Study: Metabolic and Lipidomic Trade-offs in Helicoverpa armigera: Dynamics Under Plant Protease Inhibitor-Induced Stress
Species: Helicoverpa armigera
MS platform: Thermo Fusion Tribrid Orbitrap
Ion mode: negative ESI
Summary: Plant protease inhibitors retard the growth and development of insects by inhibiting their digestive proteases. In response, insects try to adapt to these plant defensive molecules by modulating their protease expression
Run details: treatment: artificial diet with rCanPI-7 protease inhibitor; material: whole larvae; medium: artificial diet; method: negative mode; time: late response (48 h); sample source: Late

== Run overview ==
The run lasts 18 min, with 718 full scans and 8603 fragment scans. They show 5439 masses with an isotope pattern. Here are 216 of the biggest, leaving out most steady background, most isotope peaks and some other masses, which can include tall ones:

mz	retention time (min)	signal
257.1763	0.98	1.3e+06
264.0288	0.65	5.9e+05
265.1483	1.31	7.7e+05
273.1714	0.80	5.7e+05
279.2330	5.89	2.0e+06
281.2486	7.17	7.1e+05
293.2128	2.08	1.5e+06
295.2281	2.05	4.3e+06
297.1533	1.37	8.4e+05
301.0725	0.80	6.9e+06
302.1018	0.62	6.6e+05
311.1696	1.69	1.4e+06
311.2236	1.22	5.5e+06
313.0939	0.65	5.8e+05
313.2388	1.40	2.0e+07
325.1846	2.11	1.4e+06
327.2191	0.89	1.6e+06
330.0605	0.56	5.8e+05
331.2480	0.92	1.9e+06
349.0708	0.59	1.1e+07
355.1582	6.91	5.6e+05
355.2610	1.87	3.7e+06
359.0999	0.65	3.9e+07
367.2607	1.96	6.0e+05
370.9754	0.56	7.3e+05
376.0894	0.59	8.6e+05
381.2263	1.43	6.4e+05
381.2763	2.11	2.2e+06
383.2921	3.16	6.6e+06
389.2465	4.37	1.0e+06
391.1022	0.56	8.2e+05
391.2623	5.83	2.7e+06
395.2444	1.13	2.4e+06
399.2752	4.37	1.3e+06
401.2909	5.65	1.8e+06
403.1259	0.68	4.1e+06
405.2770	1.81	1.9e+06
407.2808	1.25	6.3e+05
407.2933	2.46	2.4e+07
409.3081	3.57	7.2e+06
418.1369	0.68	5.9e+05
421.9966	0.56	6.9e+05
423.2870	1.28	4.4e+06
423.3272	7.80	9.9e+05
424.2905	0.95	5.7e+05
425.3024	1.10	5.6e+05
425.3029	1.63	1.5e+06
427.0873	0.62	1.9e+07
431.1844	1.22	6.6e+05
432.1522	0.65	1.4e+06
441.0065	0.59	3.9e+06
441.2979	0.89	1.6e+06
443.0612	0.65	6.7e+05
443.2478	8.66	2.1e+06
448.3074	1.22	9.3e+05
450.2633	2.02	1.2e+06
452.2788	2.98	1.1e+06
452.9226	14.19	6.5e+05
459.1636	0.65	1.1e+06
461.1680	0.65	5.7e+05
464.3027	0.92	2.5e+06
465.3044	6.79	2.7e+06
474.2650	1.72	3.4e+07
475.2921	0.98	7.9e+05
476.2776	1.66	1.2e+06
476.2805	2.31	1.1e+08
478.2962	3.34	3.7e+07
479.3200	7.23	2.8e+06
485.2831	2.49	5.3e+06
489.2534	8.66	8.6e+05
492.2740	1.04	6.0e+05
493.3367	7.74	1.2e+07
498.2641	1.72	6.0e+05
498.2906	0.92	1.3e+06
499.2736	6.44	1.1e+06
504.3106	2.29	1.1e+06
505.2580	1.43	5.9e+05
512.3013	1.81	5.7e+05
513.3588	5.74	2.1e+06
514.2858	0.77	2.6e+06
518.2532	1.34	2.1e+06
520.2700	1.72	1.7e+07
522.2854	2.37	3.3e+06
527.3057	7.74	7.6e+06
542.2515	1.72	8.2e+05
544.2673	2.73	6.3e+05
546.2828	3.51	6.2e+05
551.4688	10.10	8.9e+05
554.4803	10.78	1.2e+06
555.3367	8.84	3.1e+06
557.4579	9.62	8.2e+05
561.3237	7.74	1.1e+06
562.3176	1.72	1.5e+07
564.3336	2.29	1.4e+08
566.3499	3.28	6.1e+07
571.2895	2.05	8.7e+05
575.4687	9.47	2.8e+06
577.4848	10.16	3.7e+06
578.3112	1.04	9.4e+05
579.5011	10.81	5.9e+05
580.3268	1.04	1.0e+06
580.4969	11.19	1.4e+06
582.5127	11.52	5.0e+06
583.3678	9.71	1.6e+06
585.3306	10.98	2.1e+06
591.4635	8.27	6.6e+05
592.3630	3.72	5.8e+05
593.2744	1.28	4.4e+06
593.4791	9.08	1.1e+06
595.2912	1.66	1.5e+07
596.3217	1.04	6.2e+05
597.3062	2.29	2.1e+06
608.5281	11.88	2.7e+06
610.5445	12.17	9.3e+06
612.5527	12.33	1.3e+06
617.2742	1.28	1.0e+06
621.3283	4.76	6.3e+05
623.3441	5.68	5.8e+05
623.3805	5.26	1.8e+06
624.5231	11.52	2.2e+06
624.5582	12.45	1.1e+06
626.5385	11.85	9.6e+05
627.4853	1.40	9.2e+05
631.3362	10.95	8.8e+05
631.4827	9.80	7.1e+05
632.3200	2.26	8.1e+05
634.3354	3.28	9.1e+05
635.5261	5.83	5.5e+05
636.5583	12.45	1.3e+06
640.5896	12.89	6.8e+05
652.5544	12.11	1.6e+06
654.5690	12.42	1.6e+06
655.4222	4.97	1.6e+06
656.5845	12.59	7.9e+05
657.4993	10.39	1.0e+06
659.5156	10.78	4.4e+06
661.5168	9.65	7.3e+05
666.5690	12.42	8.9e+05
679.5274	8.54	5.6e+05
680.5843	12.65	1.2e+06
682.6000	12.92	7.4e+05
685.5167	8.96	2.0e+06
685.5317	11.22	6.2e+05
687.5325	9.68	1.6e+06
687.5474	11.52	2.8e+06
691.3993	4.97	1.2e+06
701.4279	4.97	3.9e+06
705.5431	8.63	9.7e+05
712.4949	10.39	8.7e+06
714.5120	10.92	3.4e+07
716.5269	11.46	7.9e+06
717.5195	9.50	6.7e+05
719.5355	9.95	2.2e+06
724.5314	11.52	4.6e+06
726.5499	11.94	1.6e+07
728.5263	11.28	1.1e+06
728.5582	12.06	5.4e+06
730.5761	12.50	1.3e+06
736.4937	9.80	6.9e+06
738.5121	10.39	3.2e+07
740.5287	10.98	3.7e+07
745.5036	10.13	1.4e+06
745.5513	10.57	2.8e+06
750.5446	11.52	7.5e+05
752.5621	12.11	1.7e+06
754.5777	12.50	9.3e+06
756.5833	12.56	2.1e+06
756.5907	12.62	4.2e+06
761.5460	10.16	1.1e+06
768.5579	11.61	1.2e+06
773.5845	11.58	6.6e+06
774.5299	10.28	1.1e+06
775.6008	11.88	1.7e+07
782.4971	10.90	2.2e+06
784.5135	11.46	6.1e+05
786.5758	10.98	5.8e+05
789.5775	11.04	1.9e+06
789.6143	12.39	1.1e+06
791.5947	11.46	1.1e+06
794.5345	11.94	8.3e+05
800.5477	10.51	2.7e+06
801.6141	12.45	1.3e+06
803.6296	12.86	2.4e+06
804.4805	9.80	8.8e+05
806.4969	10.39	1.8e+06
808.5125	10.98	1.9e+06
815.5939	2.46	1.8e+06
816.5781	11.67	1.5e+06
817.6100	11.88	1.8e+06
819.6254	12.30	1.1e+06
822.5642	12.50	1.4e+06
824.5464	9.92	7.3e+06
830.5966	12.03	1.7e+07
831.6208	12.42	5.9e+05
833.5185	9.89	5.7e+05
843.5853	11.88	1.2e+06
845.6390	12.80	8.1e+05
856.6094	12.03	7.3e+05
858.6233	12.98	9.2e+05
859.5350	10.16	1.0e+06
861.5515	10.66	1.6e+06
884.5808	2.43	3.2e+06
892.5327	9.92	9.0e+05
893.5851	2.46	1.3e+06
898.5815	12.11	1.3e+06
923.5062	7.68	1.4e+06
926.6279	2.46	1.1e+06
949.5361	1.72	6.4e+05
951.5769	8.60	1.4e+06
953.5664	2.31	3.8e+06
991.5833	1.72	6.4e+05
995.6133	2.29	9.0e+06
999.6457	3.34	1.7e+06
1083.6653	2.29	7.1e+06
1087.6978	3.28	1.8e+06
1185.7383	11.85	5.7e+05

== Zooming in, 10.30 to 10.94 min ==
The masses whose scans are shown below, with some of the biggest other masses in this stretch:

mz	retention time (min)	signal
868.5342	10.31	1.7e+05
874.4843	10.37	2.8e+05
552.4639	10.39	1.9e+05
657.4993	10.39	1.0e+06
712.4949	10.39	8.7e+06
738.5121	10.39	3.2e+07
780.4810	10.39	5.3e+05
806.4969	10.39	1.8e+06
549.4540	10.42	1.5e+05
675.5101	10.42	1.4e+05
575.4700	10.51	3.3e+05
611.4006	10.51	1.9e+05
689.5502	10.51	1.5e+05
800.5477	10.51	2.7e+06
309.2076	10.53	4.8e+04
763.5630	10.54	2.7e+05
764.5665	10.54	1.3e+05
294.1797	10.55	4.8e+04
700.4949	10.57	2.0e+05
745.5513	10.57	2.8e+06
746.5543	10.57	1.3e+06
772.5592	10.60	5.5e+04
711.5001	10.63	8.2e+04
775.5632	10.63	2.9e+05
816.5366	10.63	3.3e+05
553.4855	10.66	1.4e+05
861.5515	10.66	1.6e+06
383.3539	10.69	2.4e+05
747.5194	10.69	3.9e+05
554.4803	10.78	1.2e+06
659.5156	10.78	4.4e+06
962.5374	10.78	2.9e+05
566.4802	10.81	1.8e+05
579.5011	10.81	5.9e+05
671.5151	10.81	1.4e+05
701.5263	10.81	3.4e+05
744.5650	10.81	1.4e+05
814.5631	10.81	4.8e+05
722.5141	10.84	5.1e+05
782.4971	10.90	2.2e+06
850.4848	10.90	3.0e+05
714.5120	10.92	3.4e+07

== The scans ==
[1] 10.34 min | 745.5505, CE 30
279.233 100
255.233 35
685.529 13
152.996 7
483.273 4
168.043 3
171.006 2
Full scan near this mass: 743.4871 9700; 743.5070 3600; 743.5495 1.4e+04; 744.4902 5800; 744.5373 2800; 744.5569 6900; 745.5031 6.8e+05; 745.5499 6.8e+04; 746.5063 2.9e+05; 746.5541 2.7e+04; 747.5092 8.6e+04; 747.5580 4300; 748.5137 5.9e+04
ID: Ion formula C40H78N2O8P-; adduct and structure open. Class: Sphingolipids. A better scan would help confirm this. The spectrum may be mixed.
Peak assignments: m/z 152.996 C3H6O5P-; m/z 255.233 C16H31O2-; m/z 279.233 C18H31O2-; m/z 685.529 C38H74N2O6P- (loss of C2H4O2)

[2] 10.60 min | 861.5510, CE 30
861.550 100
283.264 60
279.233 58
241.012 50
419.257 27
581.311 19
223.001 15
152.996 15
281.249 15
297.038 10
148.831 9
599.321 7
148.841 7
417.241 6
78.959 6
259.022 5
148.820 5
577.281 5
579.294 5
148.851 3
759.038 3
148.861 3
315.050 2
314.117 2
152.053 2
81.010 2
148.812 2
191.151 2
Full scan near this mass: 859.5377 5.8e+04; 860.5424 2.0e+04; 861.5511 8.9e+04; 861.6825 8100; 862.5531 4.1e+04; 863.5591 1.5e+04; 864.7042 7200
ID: PI 18:0_18:2, C45H83O13P, [M-H]-; phosphatidylinositol by its class-specific fragments. Double-bond positions are not determined.
Peak assignments: m/z 78.959 O3P-; m/z 152.996 C3H6O5P-; m/z 223.001 C6H8O7P-; m/z 241.012 C6H10O8P-; m/z 259.022 C6H12O9P-; m/z 279.233 C18H31O2-; m/z 281.249 C18H33O2-; m/z 283.264 C18H35O2-; m/z 297.038 C9H14O9P-; m/z 577.281 C27H46O11P-; m/z 579.294 C27H48O11P-; m/z 581.311 C27H50O11P-; m/z 599.321 C27H52O12P-; m/z 861.550 precursor

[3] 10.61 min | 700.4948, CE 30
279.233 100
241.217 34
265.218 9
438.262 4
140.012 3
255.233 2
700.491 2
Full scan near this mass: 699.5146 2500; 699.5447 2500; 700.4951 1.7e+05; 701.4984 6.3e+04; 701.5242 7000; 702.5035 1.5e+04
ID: [M-H]- of PE 15:0_18:2, C38H72NO8P (rule-based lipid annotation). Chain lengths come from the fragments; sn-positions and double-bond positions are open.
Peak assignments: m/z 241.217 C15H29O2-; m/z 265.218 C17H29O2-; m/z 279.233 C18H31O2-; m/z 700.491 precursor

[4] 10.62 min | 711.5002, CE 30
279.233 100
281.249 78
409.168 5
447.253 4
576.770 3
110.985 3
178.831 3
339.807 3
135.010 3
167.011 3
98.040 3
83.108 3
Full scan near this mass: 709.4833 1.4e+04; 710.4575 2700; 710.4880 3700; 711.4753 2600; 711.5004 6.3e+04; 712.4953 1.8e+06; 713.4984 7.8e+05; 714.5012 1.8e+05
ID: C40H72O8P-; most likely C40H73O8P as [M-H]-. No structure assigned. Class: Glycerophospholipids.
Structure candidates for C40H73O8P [M-H]-, most likely first: CCCCCC=CCC=CCCCCCCCC(=O)OCC(COP(=O)(O)OC)OC(=O)CCCCCCCC=CCCCCCCCC (in silico) (0.10); CCCCCC=CCC=CCCCCCCCCCC(=O)OC(COC(=O)CCCCCCCC=CCCCCCC)COP(=O)(O)OC (0.04); CCCCCC=CCC=CCCCCCCCC(=O)OC(COC(=O)CCCCCCCC=CCCCCCCC)COP(=O)(O)OCC (0.03); none of these (0.83)
Peak assignments: m/z 279.233 C18H31O2-; m/z 281.249 C18H33O2-; m/z 447.253 C22H40O7P-

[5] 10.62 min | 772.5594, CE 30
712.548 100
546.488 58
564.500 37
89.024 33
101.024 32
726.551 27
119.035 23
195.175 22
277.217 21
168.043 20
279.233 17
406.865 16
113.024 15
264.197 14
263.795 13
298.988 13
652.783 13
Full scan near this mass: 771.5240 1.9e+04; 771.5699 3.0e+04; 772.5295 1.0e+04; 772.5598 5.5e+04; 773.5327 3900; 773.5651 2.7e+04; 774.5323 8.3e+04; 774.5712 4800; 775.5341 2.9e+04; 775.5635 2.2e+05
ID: Lipid HexCer 35:2;O3 (C41H77NO9, [M+HCOO]-); chains and positions are not fixed.
Peak assignments: m/z 89.024 C3H5O3-; m/z 101.024 C4H5O3-; m/z 113.024 C5H5O3-; m/z 119.035 C4H7O4-; m/z 168.043 C8H8O4-•; m/z 195.175 C13H23O-; m/z 264.197 C16H26NO2-; m/z 277.217 C18H29O2-; m/z 279.233 C18H31O2-; m/z 546.488 C35H64NO3-; m/z 564.500 C35H66NO4-; m/z 712.548 C41H76O9-•; m/z 726.551 C41H76NO9- (loss of CH2O2)

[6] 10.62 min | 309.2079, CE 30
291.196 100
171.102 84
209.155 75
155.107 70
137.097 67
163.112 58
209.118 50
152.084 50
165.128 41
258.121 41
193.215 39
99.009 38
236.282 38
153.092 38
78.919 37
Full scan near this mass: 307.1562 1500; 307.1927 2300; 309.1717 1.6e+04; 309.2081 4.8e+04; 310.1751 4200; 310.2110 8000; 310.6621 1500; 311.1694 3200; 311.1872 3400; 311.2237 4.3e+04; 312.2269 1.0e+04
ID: Ion formula C18H29O4-; adduct and structure open.
Peak assignments: m/z 99.009 C4H3O3-; m/z 137.097 C9H13O-; m/z 152.084 C9H12O2-•; m/z 153.092 C9H13O2-; m/z 155.107 C9H15O2-; m/z 163.112 C11H15O-; m/z 165.128 C11H17O-; m/z 171.102 C9H15O3-; m/z 209.118 C12H17O3-; m/z 209.155 C13H21O2-; m/z 291.196 C18H27O3- (loss of H2O)

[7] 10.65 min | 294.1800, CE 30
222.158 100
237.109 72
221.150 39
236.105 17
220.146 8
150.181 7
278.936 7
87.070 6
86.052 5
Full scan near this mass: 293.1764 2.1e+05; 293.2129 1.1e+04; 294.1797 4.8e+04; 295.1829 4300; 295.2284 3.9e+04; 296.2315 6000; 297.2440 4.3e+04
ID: Ion formula C17H25O4-; adduct and structure open. The selected precursor is its M+1 isotope peak.

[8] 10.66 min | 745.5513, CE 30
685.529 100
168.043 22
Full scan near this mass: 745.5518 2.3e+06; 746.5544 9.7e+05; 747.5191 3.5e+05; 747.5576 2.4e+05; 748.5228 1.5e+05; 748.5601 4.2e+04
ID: Lipid SM 34:2;O2 (C39H77N2O6P, [M+HCOO]-); chains and positions are not fixed.
Peak assignments: m/z 168.043 C4H11NO4P-; m/z 685.529 C38H74N2O6P- (loss of C2H4O2)

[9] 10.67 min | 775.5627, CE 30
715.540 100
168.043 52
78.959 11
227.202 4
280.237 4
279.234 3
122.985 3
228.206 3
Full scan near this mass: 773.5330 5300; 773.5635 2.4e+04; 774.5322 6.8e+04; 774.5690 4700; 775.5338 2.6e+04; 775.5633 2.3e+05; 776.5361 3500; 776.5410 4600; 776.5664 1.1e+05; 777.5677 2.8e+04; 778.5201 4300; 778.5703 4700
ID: Likely the lipid SM 35:2;O3 (C40H79N2O7P, [M+HCOO]-).
Peak assignments: m/z 78.959 O3P-; m/z 168.043 C4H11NO4P-; m/z 227.202 C14H27O2-; m/z 715.540 C39H76N2O7P- (loss of C2H4O2)

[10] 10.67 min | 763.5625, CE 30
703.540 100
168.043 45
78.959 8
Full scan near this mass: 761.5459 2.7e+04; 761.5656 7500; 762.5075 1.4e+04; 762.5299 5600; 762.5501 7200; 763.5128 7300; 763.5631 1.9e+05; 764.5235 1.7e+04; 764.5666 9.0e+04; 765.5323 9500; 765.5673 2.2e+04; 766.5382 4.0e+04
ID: C40H80N2O9P-; most likely C39H79N2O7P as [M+HCOO]-. No structure assigned.
Peak assignments: m/z 78.959 O3P-; m/z 168.043 C4H11NO4P-; m/z 703.540 C38H76N2O7P- (loss of C2H4O2)

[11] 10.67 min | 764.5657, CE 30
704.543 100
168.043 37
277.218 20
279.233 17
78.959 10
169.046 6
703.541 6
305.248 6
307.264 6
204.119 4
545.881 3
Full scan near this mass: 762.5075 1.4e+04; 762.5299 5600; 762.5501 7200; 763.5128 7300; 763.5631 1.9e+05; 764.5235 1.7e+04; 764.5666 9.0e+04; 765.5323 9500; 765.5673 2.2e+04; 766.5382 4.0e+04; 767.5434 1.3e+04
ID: Likely the lipid SM 34:1;O3 (C39H79N2O7P, [M+HCOO]-). The selected precursor is its M+1 isotope peak.

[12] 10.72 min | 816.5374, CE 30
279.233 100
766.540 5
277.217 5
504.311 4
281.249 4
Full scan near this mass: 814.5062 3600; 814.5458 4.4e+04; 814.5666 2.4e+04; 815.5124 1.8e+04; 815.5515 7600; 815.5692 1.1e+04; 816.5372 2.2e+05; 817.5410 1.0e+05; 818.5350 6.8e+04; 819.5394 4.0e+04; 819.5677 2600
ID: Ion formula probably C44H80ClNO8P-.
Peak assignments: m/z 277.217 C18H29O2-; m/z 279.233 C18H31O2-

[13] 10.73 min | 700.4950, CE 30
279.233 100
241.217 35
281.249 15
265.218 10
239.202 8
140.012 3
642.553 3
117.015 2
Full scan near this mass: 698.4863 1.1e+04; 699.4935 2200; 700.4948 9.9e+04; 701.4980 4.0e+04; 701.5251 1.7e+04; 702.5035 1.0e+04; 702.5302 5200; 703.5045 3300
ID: Lipid: PE 15:0_18:2 (C38H72NO8P, [M-H]-). Chain lengths come from the fragments; sn-positions and double-bond positions are open.
Peak assignments: m/z 239.202 C15H27O2-; m/z 241.217 C15H29O2-; m/z 265.218 C17H29O2-; m/z 279.233 C18H31O2-; m/z 281.249 C18H33O2-

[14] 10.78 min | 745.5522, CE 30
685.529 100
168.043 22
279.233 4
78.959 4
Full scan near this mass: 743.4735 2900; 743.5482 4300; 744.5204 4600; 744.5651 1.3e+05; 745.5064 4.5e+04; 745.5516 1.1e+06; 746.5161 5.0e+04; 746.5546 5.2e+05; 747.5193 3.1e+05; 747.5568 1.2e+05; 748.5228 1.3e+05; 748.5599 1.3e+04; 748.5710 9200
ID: SM 34:2;O2, C39H77N2O6P, [M+HCOO]-; sphingomyelin by its class-specific fragments.
Peak assignments: m/z 168.043 C4H11NO4P-; m/z 685.529 C38H74N2O6P- (loss of C2H4O2)

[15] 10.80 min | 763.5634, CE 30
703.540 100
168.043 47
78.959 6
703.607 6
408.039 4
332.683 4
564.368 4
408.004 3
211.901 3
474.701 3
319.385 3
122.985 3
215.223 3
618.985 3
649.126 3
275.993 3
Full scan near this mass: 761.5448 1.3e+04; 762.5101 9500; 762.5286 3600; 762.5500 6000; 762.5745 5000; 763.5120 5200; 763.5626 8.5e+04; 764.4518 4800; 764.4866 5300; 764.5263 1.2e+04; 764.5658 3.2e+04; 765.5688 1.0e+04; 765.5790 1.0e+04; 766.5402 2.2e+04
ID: C40H80N2O9P-; most likely C39H79N2O7P as [M+HCOO]-. No structure assigned.
Peak assignments: m/z 78.959 O3P-; m/z 168.043 C4H11NO4P-; m/z 703.540 C38H76N2O7P- (loss of C2H4O2)

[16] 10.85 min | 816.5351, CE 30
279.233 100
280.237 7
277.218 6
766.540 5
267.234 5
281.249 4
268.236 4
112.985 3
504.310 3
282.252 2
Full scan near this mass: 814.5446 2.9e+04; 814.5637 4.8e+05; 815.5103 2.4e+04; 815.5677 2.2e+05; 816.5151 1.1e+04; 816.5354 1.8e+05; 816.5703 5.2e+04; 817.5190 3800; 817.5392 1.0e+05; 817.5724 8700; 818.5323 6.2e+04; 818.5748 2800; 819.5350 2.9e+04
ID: Ion formula probably C44H80ClNO8P-.
Peak assignments: m/z 267.234 C17H31O2-; m/z 277.218 C18H29O2-; m/z 279.233 C18H31O2-

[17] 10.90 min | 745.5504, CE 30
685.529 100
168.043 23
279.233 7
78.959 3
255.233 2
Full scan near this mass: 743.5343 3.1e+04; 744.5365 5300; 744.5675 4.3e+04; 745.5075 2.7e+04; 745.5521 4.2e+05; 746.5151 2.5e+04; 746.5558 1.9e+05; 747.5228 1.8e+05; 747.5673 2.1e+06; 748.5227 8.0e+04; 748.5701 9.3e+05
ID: Lipid: SM 34:2;O2 (C39H77N2O6P, [M+HCOO]-).
Peak assignments: m/z 168.043 C4H11NO4P-; m/z 279.233 C18H31O2-; m/z 685.529 C38H74N2O6P- (loss of C2H4O2)

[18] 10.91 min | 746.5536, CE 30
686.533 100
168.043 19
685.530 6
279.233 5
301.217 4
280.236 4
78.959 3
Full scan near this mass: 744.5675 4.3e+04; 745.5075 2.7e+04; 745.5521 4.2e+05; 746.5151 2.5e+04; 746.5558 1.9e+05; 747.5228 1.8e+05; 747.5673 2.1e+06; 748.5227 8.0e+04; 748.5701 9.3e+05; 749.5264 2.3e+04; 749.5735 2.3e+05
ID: Likely the lipid SM 34:2;O2 (C39H77N2O6P, [M+HCOO]-). The selected precursor is its M+1 isotope peak.

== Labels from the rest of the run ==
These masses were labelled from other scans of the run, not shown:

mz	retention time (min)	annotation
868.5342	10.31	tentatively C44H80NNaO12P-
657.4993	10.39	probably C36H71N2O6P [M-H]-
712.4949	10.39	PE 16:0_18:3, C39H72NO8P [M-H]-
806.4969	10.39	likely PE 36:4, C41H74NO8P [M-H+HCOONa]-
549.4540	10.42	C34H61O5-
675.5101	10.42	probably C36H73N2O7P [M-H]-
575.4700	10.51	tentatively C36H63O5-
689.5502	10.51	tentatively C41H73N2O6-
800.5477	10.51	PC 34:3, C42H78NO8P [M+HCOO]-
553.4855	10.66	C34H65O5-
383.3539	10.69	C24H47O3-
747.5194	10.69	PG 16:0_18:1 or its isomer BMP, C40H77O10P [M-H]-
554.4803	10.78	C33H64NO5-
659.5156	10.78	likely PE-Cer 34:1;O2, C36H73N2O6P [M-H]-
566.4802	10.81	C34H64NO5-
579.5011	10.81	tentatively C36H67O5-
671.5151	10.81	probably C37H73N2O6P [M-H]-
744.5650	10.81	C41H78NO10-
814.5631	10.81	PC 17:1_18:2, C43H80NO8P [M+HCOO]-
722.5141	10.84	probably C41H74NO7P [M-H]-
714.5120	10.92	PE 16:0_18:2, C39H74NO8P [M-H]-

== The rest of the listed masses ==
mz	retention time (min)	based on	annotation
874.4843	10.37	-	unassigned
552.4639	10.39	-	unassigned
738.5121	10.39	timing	probably [M-H]- of the molecule that gives 806.4969 (likely PE 36:4)
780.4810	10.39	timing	probably [M-H+HCOONa]- of the molecule that gives 712.4949 (PE 16:0_18:3)
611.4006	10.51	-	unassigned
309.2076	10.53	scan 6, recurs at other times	C18H29O4- (perhaps background, or a peak's tail)
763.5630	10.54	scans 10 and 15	probably C39H79N2O7P [M+HCOO]-
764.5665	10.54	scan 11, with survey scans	probably an isotope peak of 763.5630
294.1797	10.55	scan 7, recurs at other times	perhaps an isotope peak of C17H25O4- (perhaps background, or a peak's tail)
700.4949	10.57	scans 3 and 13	PE 15:0_18:2, C38H72NO8P [M-H]-
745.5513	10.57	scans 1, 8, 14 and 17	SM 34:2;O2, C39H77N2O6P [M+HCOO]-
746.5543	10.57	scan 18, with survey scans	probably an isotope peak of 745.5513
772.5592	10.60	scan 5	HexCer 35:2;O3, C41H77NO9 [M+HCOO]-
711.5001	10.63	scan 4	probably C40H73O8P [M-H]-
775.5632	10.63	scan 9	likely SM 35:2;O3, C40H79N2O7P [M+HCOO]-
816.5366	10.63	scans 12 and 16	tentatively C44H80ClNO8P-
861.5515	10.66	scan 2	PI 18:0_18:2, C45H83O13P [M-H]-
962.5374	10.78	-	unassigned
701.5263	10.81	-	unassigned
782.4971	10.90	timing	probably [M-H+HCOONa]- of the molecule that gives 714.5120 (PE 16:0_18:2)
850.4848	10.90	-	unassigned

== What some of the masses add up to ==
- At 10.39 min, 2 masses probably come from one molecule, PE 16:0_18:3 (C39H72NO8P): 712.4949 [M-H]- and 780.4810 [M-H+HCOONa]-.
- At 10.39 min, 2 masses probably come from one molecule, likely PE 36:4 (C41H74NO8P): 806.4969 [M-H+HCOONa]- and 738.5121 [M-H]-.
- At 10.92 min, 2 masses probably come from one molecule, PE 16:0_18:2 (C39H74NO8P): 714.5120 [M-H]- and 782.4971 [M-H+HCOONa]-.